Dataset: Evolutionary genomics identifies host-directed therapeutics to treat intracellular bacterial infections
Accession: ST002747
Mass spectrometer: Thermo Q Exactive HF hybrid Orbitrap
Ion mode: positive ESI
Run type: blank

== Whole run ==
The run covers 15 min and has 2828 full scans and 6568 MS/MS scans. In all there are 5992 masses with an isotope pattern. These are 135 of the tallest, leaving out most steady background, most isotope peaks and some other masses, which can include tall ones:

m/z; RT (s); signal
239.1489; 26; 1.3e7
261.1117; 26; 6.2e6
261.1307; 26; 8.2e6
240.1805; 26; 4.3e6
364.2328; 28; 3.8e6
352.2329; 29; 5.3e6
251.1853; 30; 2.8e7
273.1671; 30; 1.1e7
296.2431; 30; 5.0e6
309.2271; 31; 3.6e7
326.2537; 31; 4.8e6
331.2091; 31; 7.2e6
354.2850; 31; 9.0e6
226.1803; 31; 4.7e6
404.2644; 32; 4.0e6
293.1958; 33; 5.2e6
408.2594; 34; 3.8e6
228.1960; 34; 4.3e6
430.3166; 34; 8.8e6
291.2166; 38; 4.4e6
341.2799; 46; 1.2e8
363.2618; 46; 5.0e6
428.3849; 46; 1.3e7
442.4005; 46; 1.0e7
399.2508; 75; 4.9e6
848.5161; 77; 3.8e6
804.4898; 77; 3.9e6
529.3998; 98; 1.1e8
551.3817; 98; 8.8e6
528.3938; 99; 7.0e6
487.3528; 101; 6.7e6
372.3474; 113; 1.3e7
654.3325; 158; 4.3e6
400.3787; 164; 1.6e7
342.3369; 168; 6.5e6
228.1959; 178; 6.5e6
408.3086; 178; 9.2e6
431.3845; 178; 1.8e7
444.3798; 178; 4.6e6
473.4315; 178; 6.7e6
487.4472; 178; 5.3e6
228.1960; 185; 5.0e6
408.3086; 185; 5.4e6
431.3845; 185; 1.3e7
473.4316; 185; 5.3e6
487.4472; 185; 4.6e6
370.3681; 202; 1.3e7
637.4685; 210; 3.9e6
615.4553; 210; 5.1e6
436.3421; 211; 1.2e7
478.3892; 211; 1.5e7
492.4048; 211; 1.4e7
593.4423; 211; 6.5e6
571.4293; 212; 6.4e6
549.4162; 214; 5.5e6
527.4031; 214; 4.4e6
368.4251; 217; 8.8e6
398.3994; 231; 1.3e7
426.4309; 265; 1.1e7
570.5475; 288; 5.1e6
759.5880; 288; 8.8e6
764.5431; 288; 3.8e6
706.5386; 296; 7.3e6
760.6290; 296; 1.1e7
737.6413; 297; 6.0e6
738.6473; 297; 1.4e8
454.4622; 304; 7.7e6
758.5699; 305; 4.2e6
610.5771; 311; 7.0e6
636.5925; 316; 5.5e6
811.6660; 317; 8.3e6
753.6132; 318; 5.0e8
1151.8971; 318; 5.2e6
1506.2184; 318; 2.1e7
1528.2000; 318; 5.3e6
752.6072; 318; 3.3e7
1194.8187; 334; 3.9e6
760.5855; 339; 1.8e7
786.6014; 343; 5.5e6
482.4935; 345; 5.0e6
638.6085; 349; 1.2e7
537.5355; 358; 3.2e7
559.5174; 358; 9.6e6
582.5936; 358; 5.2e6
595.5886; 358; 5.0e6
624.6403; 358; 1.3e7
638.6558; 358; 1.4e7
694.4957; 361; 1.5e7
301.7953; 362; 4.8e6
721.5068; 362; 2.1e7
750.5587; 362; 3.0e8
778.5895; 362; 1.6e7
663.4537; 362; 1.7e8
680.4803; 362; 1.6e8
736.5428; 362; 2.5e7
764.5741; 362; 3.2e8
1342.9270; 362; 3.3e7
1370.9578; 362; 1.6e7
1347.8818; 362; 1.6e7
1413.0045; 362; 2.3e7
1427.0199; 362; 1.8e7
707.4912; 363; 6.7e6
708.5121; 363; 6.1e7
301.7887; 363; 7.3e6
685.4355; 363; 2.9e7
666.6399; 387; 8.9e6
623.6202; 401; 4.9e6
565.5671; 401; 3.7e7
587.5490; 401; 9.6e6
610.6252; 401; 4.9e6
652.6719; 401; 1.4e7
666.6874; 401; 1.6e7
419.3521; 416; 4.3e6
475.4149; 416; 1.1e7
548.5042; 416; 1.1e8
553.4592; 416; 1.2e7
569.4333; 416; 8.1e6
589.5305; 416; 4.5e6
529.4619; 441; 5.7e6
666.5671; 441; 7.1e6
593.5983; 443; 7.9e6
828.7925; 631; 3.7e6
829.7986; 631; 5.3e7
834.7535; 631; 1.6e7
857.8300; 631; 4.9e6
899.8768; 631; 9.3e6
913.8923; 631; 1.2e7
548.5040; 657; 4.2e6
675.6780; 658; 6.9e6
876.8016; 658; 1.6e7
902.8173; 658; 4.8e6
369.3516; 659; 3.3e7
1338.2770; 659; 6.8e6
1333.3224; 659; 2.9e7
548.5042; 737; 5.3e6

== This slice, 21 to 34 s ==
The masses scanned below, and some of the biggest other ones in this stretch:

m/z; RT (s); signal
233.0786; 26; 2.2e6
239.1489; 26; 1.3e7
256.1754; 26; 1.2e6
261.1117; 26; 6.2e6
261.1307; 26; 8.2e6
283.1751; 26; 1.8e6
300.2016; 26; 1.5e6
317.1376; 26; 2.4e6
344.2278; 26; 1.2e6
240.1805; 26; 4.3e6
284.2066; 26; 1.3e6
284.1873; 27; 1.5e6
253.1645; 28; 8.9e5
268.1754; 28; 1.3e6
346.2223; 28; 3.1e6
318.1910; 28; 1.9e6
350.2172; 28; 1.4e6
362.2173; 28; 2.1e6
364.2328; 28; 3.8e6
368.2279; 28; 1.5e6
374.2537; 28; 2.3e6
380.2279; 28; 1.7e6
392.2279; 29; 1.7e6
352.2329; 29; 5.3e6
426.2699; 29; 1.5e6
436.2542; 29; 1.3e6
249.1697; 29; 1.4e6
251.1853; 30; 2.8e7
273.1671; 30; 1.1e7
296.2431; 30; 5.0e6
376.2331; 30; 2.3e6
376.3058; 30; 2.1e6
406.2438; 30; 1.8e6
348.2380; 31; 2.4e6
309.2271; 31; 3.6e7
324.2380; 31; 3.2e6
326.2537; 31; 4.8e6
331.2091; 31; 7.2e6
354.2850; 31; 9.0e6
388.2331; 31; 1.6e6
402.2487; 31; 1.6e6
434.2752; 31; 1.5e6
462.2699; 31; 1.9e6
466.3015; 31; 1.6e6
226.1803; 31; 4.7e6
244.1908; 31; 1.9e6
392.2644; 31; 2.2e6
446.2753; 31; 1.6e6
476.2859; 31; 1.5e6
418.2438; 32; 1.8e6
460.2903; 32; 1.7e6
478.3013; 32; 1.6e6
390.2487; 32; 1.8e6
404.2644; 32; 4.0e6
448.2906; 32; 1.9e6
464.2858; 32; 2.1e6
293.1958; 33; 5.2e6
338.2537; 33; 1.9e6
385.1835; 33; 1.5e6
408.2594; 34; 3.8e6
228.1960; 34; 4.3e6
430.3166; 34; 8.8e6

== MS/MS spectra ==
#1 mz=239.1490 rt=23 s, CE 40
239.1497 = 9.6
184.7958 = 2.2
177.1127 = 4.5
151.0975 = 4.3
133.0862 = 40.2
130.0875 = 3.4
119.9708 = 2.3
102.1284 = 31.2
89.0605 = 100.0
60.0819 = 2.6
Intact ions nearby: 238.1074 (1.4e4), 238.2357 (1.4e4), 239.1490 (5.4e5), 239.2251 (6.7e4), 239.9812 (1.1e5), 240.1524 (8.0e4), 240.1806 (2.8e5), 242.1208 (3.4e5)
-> Ion formula C10H23O6+; adduct and structure open. Class: Organooxygen compounds. Possibly formed in the source.
Annotated peaks:
  89.0605 C4H9O2+
  133.0862 C6H13O3+
  151.0975 C6H15O4+ (loss of C4H8O2)
  177.1127 C8H17O4+ (loss of C2H6O2)
  239.1497 C10H23O6+ (precursor)

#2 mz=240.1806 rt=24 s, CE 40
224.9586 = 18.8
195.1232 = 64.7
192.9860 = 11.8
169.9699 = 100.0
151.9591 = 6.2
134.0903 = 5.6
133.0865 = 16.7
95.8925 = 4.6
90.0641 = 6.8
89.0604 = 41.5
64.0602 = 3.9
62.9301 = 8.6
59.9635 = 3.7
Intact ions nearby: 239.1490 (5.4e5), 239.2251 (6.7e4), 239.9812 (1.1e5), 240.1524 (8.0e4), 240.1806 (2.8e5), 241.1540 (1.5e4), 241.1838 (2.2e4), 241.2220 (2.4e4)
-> Ion formula C10H26NO5+; adduct and structure open. A better scan would help confirm this. Much of the strong signal is not assigned to this ion.

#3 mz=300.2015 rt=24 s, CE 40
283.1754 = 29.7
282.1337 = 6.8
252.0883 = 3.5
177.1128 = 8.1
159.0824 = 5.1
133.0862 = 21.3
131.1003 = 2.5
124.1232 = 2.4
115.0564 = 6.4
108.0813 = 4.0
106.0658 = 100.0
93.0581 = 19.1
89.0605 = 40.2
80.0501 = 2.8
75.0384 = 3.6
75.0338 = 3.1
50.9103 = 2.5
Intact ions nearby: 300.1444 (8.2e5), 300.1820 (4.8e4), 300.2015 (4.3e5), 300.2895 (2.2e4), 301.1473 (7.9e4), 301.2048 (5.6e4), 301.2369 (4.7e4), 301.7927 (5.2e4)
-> Ion formula C12H30NO7+; adduct and structure open. Class: Organooxygen compounds.
Annotated peaks:
  89.0605 C4H9O2+
  133.0862 C6H13O3+
  159.0824 C11H11O+

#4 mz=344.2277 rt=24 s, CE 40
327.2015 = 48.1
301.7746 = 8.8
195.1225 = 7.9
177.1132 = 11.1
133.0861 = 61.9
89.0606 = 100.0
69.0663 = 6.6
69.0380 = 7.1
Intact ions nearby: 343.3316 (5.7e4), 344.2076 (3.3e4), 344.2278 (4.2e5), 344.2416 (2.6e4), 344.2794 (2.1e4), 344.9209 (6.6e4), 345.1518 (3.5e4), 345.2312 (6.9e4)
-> heptaethylene glycol, OCCOCCOCCOCCOCCOCCOCCO; C14H30O8, [M+NH4]+. No standard was run. Class: Organooxygen compounds.
Chance of each structure for C14H30O8 [M+NH4]+:
  heptaethylene glycol, OCCOCCOCCOCCOCCOCCOCCO 0.94
  something else 0.06
Annotated peaks:
  89.0606 C4H9O2+ (*CCOCCO)
  133.0861 C6H13O3+ (*CCOCCOCCO)
  177.1132 C8H17O4+ (*CCOCCOCCOCCO)

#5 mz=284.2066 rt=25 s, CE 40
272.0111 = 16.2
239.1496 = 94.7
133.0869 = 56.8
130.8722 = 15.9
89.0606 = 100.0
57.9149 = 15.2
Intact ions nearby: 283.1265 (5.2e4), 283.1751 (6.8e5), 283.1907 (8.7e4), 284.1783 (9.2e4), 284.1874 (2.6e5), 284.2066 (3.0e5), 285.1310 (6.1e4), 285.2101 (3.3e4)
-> Tentatively 3,6,9,12,15-Pentaoxaheptadecan-1-ol, CCOCCOCCOCCOCCOCCO (C12H26O6, [M+NH4]+). Class: Organooxygen compounds. The spectrum may be mixed.
Chance of each structure for C12H26O6 [M+NH4]+:
  3,6,9,12,15-Pentaoxaheptadecan-1-ol, CCOCCOCCOCCOCCOCCO 0.53
  something else 0.47
Annotated peaks:
  89.0606 C4H9O2+
  133.0869 C6H13O3+
  239.1496 C10H23O6+ (loss of C2H7N)

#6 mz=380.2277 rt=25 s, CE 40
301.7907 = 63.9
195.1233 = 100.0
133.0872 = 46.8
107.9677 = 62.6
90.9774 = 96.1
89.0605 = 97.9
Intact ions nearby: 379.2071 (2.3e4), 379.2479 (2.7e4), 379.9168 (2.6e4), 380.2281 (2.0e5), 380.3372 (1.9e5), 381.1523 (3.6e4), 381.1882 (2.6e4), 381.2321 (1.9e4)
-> Tentative composition C17H34NO8+. This ion alone may not settle the call. The spectrum may be mixed.
Annotated peaks:
  89.0605 C4H9O2+
  133.0872 C6H13O3+
  195.1233 C8H19O5+

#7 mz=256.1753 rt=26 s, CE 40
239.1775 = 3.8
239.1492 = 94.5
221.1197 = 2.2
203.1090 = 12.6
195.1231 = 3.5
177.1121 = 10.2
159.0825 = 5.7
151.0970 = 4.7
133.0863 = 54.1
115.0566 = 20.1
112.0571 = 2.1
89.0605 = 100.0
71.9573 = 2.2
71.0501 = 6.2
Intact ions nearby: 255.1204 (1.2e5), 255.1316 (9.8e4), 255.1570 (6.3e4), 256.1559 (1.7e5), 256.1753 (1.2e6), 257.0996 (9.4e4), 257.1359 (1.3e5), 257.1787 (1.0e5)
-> Elutes with scan 1, and together they fit one molecule, C10H22O6, as [M+H]+ there and [M+NH4]+ here. [M+NH4]+ of C10H22O6, probably pentaethylene glycol, OCCOCCOCCOCCOCCO. Class: Organooxygen compounds. This ion alone may not settle the call.
Annotated peaks:
  71.0501 C4H7O+
  89.0605 C4H9O2+ (*CCOCCO)
  133.0863 C6H13O3+ (*CCOCCOCCO)
  151.0970 C6H15O4+ (*OCCOCCOCCO)

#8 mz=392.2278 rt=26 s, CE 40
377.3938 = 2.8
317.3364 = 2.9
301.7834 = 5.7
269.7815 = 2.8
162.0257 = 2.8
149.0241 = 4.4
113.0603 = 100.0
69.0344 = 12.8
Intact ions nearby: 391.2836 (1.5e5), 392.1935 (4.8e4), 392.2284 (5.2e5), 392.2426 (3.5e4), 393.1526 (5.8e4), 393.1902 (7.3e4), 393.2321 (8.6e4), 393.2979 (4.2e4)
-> Tentatively C=C(C)C(=O)OCCOCCOCCOCCOCCOC(=O)C(=C)C or a related isomer (C18H30O8, [M+NH4]+).
Chance of each structure for C18H30O8 [M+NH4]+:
  C=C(C)C(=O)OCCOCCOCCOCCOCCOC(=O)C(=C)C 0.37
  something else 0.63
Annotated peaks:
  69.0344 C4H5O+
  113.0603 C6H9O2+
  149.0241 C8H5O3+

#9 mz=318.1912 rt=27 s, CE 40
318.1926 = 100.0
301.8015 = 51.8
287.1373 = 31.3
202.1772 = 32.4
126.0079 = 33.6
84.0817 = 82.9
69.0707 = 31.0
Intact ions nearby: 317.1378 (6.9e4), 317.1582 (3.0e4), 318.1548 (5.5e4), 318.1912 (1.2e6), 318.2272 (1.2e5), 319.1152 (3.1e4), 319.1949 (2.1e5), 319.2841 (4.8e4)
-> Ion formula C15H28NO6+; adduct and structure open. This ion alone may not settle the call.

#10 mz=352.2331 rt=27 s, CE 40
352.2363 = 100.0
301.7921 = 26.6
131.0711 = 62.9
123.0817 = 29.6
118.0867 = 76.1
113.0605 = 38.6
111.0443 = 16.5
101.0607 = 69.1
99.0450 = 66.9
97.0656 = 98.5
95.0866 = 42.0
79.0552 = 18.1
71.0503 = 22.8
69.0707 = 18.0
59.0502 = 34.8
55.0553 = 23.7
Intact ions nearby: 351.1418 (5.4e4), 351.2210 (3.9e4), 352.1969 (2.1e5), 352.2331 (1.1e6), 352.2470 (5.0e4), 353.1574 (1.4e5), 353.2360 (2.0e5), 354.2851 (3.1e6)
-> Ion formula C16H34NO7+; adduct and structure open.
Annotated peaks:
  55.0553 C4H7+
  59.0502 C3H7O+
  69.0707 C5H9+
  71.0503 C4H7O+
  79.0552 C6H7+
  95.0866 C7H11+
  97.0656 C6H9O+
  99.0450 C5H7O2+
  101.0607 C5H9O2+
  111.0443 C6H7O2+
  113.0605 C6H9O2+
  123.0817 C8H11O+
  131.0711 C6H11O3+
  352.2363 C16H34NO7+ (precursor)

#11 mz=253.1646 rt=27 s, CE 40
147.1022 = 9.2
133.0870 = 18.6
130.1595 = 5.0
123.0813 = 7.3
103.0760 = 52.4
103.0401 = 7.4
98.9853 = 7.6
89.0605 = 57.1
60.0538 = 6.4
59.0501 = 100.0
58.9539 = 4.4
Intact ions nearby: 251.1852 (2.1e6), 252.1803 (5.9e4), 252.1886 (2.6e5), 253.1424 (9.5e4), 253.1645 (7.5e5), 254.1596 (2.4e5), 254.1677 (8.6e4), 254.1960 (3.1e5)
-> C11H25O6+; most likely C11H24O6 as [M+H]+. No structure assigned. Class: Organooxygen compounds.
Chance of each structure for C11H24O6 [M+H]+:
  2,5,8,11,14-Pentaoxahexadecan-16-ol, COCCOCCOCCOCCOCCO 0.09
  COCCOCCOCOCCOCCOC 0.03
  something else 0.88
Annotated peaks:
  59.0501 C3H7O+
  89.0605 C4H9O2+
  103.0401 C4H7O3+
  103.0760 C5H11O2+
  123.0813 C8H11O+
  133.0870 C6H13O3+
  147.1022 C7H15O3+

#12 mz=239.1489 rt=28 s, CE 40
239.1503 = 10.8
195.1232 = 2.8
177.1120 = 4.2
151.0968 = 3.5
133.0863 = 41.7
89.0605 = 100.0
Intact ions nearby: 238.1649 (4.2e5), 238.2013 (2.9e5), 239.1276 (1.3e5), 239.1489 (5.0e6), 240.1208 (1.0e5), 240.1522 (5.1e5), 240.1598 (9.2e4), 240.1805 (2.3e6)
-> Appears at about the same time as scan 7, and the two masses fit one molecule, C10H22O6, as [M+NH4]+ there and [M+H]+ here. So this ion is probably C10H23O6+.
Annotated peaks:
  89.0605 C4H9O2+
  133.0863 C6H13O3+
  239.1503 C10H23O6+ (precursor)

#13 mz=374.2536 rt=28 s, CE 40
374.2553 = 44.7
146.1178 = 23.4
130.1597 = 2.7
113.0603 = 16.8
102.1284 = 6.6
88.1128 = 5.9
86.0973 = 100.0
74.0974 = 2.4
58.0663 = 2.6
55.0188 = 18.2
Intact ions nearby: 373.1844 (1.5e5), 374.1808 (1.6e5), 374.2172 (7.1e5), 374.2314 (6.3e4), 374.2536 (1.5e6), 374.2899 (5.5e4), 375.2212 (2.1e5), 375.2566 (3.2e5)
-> Ion formula C19H36NO6+; adduct and structure open. This ion alone may not settle the call.
Annotated peaks:
  55.0188 C3H3O+
  86.0973 C5H12N+
  88.1128 C5H14N+
  102.1284 C6H16N+
  113.0603 C6H9O2+
  146.1178 C7H16NO2+
  374.2553 C19H36NO6+ (precursor)

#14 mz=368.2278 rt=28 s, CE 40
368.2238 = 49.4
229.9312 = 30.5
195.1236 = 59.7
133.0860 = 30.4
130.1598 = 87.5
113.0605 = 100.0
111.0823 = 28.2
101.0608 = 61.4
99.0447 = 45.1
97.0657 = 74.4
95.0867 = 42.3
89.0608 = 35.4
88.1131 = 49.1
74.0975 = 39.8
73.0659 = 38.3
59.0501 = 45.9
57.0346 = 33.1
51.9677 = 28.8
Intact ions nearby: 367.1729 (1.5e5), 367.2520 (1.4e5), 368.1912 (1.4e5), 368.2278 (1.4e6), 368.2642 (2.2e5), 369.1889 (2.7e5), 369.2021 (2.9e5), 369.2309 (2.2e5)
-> Tentative composition C16H34NO8+. This ion alone may not settle the call.
Annotated peaks:
  57.0346 C3H5O+
  59.0501 C3H7O+
  73.0659 C4H9O+
  74.0975 C4H12N+
  88.1131 C5H14N+
  89.0608 C4H9O2+
  95.0867 C7H11+
  97.0657 C6H9O+
  99.0447 C5H7O2+
  101.0608 C5H9O2+
  113.0605 C6H9O2+
  130.1598 C8H20N+
  133.0860 C6H13O3+
  195.1236 C8H19O5+

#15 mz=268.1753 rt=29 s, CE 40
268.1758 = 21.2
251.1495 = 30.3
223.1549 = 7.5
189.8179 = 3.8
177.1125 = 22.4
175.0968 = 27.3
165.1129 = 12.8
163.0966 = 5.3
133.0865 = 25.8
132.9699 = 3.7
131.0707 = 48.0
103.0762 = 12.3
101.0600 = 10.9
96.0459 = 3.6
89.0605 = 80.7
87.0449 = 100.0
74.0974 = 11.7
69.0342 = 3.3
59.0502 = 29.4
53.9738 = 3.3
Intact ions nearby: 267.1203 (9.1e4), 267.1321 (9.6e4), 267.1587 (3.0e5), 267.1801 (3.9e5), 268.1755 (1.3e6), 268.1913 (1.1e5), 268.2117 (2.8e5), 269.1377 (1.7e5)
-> C11H26NO6+; most likely C11H22O6 as [M+NH4]+. No structure assigned.
Chance of each structure for C11H22O6 [M+NH4]+:
  COCCOCCOCCOCCOCC=O 0.22
  methyl 3-[2-[2-(2-methoxyethoxy)ethoxy]ethoxy]propanoate, COCCOCCOCCOCCC(=O)OC 0.14
  something else 0.64
Annotated peaks:
  59.0502 C3H7O+
  87.0449 C4H7O2+
  89.0605 C4H9O2+
  101.0600 C5H9O2+
  103.0762 C5H11O2+
  131.0707 C6H11O3+
  133.0865 C6H13O3+
  163.0966 C7H15O4+
  165.1129 C7H17O4+
  175.0968 C8H15O4+
  177.1125 C8H17O4+ (loss of C3H9NO2)
  223.1549 C10H23O5+ (loss of CH3NO)
  268.1758 C11H26NO6+ (precursor)

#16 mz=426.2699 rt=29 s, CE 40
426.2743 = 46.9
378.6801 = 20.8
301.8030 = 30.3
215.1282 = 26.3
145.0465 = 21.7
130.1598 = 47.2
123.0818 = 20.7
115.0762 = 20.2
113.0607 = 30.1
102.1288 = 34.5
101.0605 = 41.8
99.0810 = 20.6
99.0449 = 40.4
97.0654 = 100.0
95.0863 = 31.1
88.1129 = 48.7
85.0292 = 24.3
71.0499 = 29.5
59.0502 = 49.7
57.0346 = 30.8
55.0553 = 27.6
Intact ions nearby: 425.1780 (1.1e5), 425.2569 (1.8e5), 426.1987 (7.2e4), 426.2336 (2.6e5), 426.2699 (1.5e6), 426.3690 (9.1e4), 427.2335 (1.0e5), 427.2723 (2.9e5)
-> Ion formula C19H40NO9+; adduct and structure open. This ion alone may not settle the call.
Annotated peaks:
  55.0553 C4H7+
  57.0346 C3H5O+
  59.0502 C3H7O+
  71.0499 C4H7O+
  85.0292 C4H5O2+
  88.1129 C5H14N+
  95.0863 C7H11+
  97.0654 C6H9O+
  99.0449 C5H7O2+
  99.0810 C6H11O+
  101.0605 C5H9O2+
  102.1288 C6H16N+
  113.0607 C6H9O2+
  115.0762 C6H11O2+
  123.0818 C8H11O+
  130.1598 C8H20N+
  426.2743 C19H40NO9+ (precursor)

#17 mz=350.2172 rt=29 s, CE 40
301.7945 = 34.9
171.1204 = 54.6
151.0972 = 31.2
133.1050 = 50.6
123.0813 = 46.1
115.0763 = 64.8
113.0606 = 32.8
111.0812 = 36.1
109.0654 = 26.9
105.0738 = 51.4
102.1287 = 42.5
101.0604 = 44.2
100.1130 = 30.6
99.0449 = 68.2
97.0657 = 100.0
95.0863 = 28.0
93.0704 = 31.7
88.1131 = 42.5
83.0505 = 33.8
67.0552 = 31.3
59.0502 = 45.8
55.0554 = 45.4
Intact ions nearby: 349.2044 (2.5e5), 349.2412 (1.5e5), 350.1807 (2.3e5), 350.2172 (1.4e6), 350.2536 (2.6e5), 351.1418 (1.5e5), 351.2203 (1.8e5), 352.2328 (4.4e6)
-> Tentative composition C16H32NO7+.
Annotated peaks:
  55.0554 C4H7+
  59.0502 C3H7O+
  67.0552 C5H7+
  83.0505 C5H7O+
  88.1131 C5H14N+
  93.0704 C7H9+
  95.0863 C7H11+
  97.0657 C6H9O+
  99.0449 C5H7O2+
  100.1130 C6H14N+
  101.0604 C5H9O2+
  102.1287 C6H16N+
  109.0654 C7H9O+
  111.0812 C7H11O+
  113.0606 C6H9O2+
  115.0763 C6H11O2+
  123.0813 C8H11O+
  151.0972 C6H15O4+

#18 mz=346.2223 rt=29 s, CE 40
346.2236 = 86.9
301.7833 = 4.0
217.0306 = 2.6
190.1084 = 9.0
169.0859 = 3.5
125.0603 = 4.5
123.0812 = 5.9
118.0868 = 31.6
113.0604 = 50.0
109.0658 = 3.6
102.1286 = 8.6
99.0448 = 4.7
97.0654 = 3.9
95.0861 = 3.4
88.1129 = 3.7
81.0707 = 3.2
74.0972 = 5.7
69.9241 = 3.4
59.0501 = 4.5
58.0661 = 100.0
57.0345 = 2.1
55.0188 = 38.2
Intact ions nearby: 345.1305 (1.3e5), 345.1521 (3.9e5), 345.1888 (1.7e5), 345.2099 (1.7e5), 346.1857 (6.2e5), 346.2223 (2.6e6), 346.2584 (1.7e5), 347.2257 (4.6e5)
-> Tentative composition C17H32NO6+.
Annotated peaks:
  55.0188 C3H3O+
  58.0661 C3H8N+
  59.0501 C3H7O+
  74.0972 C4H12N+
  99.0448 C5H7O2+
  102.1286 C6H16N+
  113.0604 C6H9O2+
  118.0868 C5H12NO2+
  123.0812 C8H11O+
  125.0603 C7H9O2+
  190.1084 C8H16NO4+
  346.2236 C17H32NO6+ (precursor)

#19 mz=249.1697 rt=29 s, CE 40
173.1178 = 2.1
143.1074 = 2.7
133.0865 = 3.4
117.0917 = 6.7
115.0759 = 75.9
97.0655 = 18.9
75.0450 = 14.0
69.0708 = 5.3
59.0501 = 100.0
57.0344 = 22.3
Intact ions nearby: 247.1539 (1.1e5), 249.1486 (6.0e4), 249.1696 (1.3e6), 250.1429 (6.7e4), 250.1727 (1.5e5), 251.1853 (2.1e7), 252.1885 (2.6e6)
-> C12H25O5+; most likely C12H24O5 as [M+H]+. No structure assigned. Class: Organooxygen compounds.
Annotated peaks:
  57.0344 C3H5O+
  59.0501 C3H7O+
  69.0708 C5H9+
  75.0450 C3H7O2+
  97.0655 C6H9O+
  115.0759 C6H11O2+
  117.0917 C6H13O2+

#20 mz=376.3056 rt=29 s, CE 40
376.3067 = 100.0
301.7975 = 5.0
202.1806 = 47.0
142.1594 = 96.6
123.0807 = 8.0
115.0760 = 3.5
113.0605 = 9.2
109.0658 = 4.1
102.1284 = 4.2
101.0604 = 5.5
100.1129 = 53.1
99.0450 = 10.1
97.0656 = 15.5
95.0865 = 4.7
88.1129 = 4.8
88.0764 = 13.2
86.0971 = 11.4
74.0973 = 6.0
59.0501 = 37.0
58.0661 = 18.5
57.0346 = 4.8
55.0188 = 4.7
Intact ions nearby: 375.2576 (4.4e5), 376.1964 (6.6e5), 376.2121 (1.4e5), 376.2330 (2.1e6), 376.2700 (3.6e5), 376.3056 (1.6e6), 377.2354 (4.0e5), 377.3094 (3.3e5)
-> Tentative composition C20H42NO5+. The spectrum may be mixed.
Annotated peaks:
  55.0188 C3H3O+
  57.0346 C3H5O+
  58.0661 C3H8N+
  59.0501 C3H7O+
  74.0973 C4H12N+
  86.0971 C5H12N+
  88.0764 C4H10NO+
  88.1129 C5H14N+
  95.0865 C7H11+
  97.0656 C6H9O+
  99.0450 C5H7O2+
  100.1129 C6H14N+
  101.0604 C5H9O2+
  102.1284 C6H16N+
  109.0658 C7H9O+
  113.0605 C6H9O2+
  123.0807 C8H11O+
  142.1594 C9H20N+
  202.1806 C11H24NO2+
  376.3067 C20H42NO5+ (precursor)

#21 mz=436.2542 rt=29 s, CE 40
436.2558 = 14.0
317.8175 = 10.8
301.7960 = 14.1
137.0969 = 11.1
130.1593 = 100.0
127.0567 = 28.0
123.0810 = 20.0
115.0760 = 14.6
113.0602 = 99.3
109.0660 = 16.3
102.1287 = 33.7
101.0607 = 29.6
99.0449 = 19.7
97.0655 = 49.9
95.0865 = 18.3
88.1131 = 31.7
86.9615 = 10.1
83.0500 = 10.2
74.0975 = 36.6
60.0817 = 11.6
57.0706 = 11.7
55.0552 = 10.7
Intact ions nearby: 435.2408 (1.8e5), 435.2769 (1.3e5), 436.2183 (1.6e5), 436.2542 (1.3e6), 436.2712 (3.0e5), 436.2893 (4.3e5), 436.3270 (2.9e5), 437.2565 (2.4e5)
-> Tentative composition C20H38NO9+. This ion alone may not settle the call.
Annotated peaks:
  55.0552 C4H7+
  57.0706 C4H9+
  60.0817 C3H10N+
  74.0975 C4H12N+
  83.0500 C5H7O+
  88.1131 C5H14N+
  95.0865 C7H11+
  97.0655 C6H9O+
  99.0449 C5H7O2+
  101.0607 C5H9O2+
  102.1287 C6H16N+
  109.0660 C7H9O+
  113.0602 C6H9O2+
  115.0760 C6H11O2+
  123.0810 C8H11O+
  130.1593 C8H20N+
  137.0969 C9H13O+
  436.2558 C20H38NO9+ (precursor)

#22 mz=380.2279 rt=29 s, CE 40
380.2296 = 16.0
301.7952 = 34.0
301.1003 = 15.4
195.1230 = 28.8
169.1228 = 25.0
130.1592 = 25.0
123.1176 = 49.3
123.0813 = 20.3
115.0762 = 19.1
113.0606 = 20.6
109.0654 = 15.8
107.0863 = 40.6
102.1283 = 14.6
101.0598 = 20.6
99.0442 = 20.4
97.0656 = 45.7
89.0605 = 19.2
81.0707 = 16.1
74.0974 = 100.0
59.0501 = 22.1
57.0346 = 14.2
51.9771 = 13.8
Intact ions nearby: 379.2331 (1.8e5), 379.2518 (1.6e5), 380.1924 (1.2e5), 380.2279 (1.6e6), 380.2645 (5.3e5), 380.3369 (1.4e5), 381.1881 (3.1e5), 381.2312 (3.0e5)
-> Ion formula C17H34NO8+; adduct and structure open. This ion alone may not settle the call.
Annotated peaks:
  57.0346 C3H5O+
  59.0501 C3H7O+
  74.0974 C4H12N+
  81.0707 C6H9+
  89.0605 C4H9O2+
  97.0656 C6H9O+
  99.0442 C5H7O2+
  101.0598 C5H9O2+
  102.1283 C6H16N+
  107.0863 C8H11+
  109.0654 C7H9O+
  113.0606 C6H9O2+
  115.0762 C6H11O2+
  123.0813 C8H11O+
  123.1176 C9H15+
  130.1592 C8H20N+
  169.1228 C10H17O2+
  380.2296 C17H34NO8+ (precursor)

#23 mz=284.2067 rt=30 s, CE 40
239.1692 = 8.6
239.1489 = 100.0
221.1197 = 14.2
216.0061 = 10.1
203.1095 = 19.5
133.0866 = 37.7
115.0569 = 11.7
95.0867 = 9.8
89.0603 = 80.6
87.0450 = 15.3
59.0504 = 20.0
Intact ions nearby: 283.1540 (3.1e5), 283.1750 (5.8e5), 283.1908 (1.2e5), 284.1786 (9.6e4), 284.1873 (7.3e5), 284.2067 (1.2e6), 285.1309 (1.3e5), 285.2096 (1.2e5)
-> Ion formula C12H30NO6+; adduct and structure open. A better scan would help confirm this.

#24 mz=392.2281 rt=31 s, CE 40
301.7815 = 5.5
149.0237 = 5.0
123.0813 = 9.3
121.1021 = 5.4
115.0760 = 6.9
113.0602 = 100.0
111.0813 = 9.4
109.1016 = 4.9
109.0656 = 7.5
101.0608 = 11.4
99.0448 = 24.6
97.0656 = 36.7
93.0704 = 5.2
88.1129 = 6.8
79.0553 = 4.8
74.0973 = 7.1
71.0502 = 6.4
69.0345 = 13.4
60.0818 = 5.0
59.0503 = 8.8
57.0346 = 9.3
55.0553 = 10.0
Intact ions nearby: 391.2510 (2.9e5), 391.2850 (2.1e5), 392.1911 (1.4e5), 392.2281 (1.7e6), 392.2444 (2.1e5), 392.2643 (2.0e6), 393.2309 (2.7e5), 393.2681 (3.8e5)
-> C18H34NO8+; most likely C18H30O8 as [M+NH4]+. No structure assigned.
Chance of each structure for C18H30O8 [M+NH4]+:
  C=C(C)C(=O)OCCOCCOCCOCCOCCOC(=O)C(=C)C 0.13
  something else 0.87
Annotated peaks:
  55.0553 C4H7+
  57.0346 C3H5O+
  59.0503 C3H7O+
  69.0345 C4H5O+
  71.0502 C4H7O+
  79.0553 C6H7+
  93.0704 C7H9+
  97.0656 C6H9O+
  99.0448 C5H7O2+
  101.0608 C5H9O2+
  109.0656 C7H9O+
  109.1016 C8H13+
  111.0813 C7H11O+
  113.0602 C6H9O2+
  115.0760 C6H11O2+
  121.1021 C9H13+
  123.0813 C8H11O+
  149.0237 C8H5O3+

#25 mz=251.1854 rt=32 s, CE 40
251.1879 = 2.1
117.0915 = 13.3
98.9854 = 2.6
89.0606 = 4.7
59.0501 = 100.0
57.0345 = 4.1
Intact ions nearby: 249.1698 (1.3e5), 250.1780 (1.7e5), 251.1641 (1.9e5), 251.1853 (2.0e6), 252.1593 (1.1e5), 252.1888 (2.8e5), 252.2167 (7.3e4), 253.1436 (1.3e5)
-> Tentatively Tetrapropylene glycol, CC(O)COC(C)COC(C)COC(C)CO (C12H26O5, [M+H]+). Class: Organooxygen compounds.
Chance of each structure for C12H26O5 [M+H]+:
  Tetrapropylene glycol, CC(O)COC(C)COC(C)COC(C)CO 0.53
  CC(O)COCC(C)OC(C)COCC(C)O 0.07
  1-[2-[2-(2-hydroxypropoxy)propoxy]propoxy]propan-2-ol, CC(O)COCC(C)OCC(C)OCC(C)O 0.06
  3-[3-[3-(3-hydroxypropoxy)propoxy]propoxy]propan-1-ol, OCCCOCCCOCCCOCCCO 0.04
  something else 0.30
Annotated peaks:
  57.0345 C3H5O+
  59.0501 C3H7O+
  89.0606 C4H9O2+
  117.0915 C6H13O2+
  251.1879 C12H27O5+ (precursor)

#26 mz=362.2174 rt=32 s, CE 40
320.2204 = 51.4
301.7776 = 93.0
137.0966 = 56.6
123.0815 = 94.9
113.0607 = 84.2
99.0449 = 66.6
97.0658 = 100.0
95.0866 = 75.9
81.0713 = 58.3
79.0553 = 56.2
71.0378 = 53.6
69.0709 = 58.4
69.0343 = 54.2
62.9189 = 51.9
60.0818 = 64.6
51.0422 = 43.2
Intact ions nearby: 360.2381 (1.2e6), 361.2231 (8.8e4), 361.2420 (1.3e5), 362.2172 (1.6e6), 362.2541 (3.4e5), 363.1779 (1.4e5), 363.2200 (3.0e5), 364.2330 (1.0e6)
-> Tentative composition C17H32NO7+.
Annotated peaks:
  69.0343 C4H5O+
  69.0709 C5H9+
  79.0553 C6H7+
  81.0713 C6H9+
  95.0866 C7H11+
  97.0658 C6H9O+
  99.0449 C5H7O2+
  113.0607 C6H9O2+
  123.0815 C8H11O+
  137.0966 C9H13O+

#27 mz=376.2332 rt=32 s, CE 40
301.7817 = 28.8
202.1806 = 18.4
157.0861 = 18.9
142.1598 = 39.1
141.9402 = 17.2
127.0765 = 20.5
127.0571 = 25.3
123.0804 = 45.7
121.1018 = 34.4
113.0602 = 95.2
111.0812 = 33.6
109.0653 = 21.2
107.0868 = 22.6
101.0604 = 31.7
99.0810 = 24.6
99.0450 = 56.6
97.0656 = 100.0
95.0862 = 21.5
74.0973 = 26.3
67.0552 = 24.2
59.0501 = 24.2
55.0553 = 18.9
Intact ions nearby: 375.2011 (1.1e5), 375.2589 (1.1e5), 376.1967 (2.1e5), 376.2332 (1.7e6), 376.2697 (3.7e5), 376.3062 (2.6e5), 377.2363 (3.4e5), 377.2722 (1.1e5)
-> Ion formula C18H34NO7+; adduct and structure open.
Annotated peaks:
  55.0553 C4H7+
  59.0501 C3H7O+
  67.0552 C5H7+
  95.0862 C7H11+
  97.0656 C6H9O+
  99.0450 C5H7O2+
  99.0810 C6H11O+
  101.0604 C5H9O2+
  107.0868 C8H11+
  109.0653 C7H9O+
  111.0812 C7H11O+
  113.0602 C6H9O2+
  121.1018 C9H13+
  123.0804 C8H11O+
  127.0765 C7H11O2+
  157.0861 C8H13O3+
  202.1806 C11H24NO2+

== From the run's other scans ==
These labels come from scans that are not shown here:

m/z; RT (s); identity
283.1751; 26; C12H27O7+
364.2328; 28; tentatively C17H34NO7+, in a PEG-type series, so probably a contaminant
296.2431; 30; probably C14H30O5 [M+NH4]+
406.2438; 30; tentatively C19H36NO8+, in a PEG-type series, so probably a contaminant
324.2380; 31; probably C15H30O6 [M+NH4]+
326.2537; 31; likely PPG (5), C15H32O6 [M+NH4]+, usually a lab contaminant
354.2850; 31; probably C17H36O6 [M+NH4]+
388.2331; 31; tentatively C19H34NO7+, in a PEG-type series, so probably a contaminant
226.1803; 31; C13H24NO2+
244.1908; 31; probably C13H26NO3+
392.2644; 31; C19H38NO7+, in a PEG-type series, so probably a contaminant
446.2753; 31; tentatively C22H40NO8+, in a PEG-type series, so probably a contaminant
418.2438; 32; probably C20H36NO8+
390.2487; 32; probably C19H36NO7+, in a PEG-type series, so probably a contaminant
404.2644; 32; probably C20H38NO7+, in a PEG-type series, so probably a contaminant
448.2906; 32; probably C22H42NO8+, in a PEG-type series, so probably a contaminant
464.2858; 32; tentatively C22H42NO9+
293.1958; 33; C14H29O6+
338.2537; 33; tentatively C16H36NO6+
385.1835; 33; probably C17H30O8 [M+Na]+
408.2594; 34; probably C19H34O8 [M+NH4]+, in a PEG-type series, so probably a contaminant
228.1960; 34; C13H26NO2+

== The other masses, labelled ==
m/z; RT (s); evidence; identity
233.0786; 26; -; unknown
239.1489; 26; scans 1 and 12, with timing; probably [M+H]+ of the molecule that gives 256.1754 (likely pentaethylene glycol), usually a lab contaminant
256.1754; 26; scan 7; likely pentaethylene glycol, C10H22O6 [M+NH4]+, usually a lab contaminant
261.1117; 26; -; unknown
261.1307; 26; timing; probably [M+Na]+ of the molecule that gives 256.1754 (likely pentaethylene glycol), usually a lab contaminant
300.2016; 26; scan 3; C12H30NO7+, in a PEG-type series, so probably a contaminant
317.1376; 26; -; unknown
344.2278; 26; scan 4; heptaethylene glycol, C14H30O8 [M+NH4]+, usually a lab contaminant
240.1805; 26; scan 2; probably C10H26NO5+ (the spectrum may be mixed)
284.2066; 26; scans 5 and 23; tentatively 3,6,9,12,15-Pentaoxaheptadecan-1-ol, C12H26O6 [M+NH4]+ (the spectrum may be mixed), usually a lab contaminant
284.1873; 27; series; probably an ethoxylated polymer, in a series with steps of C2H4O
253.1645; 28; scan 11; probably C11H24O6 [M+H]+
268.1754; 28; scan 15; probably C11H22O6 [M+NH4]+
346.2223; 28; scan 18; tentatively C17H32NO6+, in a PEG-type series, so probably a contaminant
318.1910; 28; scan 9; probably C15H28NO6+, in a PEG-type series, so probably a contaminant
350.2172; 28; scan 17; tentatively C16H32NO7+, in a PEG-type series, so probably a contaminant
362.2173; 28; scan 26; tentatively C17H32NO7+, in a PEG-type series, so probably a contaminant
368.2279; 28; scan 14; tentatively C16H34NO8+
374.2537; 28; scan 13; probably C19H36NO6+, in a PEG-type series, so probably a contaminant
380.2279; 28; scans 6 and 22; tentatively C17H34NO8+ (the spectrum may be mixed), in a PEG-type series, so probably a contaminant
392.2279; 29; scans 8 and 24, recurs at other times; tentatively C=C(C)C(=O)OCCOCCOCCOCCOCCOC(=O)C(=C)C or an isomer, C18H30O8 [M+NH4]+, usually a lab contaminant (perhaps background, or a peak's tail)
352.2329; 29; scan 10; C16H34NO7+, in a PEG-type series, so probably a contaminant
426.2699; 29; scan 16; probably C19H40NO9+
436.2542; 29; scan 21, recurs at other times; tentatively C20H38NO9+ (perhaps background, or a peak's tail)
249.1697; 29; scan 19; probably C12H24O5 [M+H]+
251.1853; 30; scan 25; tentatively Tetrapropylene glycol, C12H26O5 [M+H]+, usually a lab contaminant
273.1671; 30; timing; probably [M+Na]+ of the molecule that gives 251.1853 (tentatively Tetrapropylene glycol), usually a lab contaminant
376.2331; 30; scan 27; C18H34NO7+
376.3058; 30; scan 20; tentatively C20H42NO5+ (the spectrum may be mixed)
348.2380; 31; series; probably an ethoxylated polymer, in a series with steps of C2H4O
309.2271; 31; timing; probably [M+H]+ of the molecule that gives 326.2537 (likely PPG (5)), usually a lab contaminant
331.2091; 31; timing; probably [M+Na]+ of the molecule that gives 326.2537 (likely PPG (5)), usually a lab contaminant
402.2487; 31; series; probably an ethoxylated polymer, in a series with steps of C2H4O
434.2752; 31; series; probably an ethoxylated polymer, in a series with steps of C2H4O
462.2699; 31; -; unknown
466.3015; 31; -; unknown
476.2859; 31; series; probably an ethoxylated polymer, in a series with steps of C2H4O
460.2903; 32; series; probably an ethoxylated polymer, in a series with steps of C2H4O
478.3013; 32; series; probably an ethoxylated polymer, in a series with steps of C2H4O
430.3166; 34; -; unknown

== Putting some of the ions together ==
- At 26 s, 3 masses probably come from one molecule, likely pentaethylene glycol (C10H22O6), usually a lab contaminant: 256.1754 [M+NH4]+, 239.1489 [M+H]+ and 261.1307 [M+Na]+.
- At 30 s, 2 masses probably come from one molecule, tentatively Tetrapropylene glycol (C12H26O5), usually a lab contaminant: 251.1853 [M+H]+ and 273.1671 [M+Na]+.
- At 31 s, 3 masses probably come from one molecule, likely PPG (5) (C15H32O6), usually a lab contaminant: 326.2537 [M+NH4]+, 309.2271 [M+H]+ and 331.2091 [M+Na]+.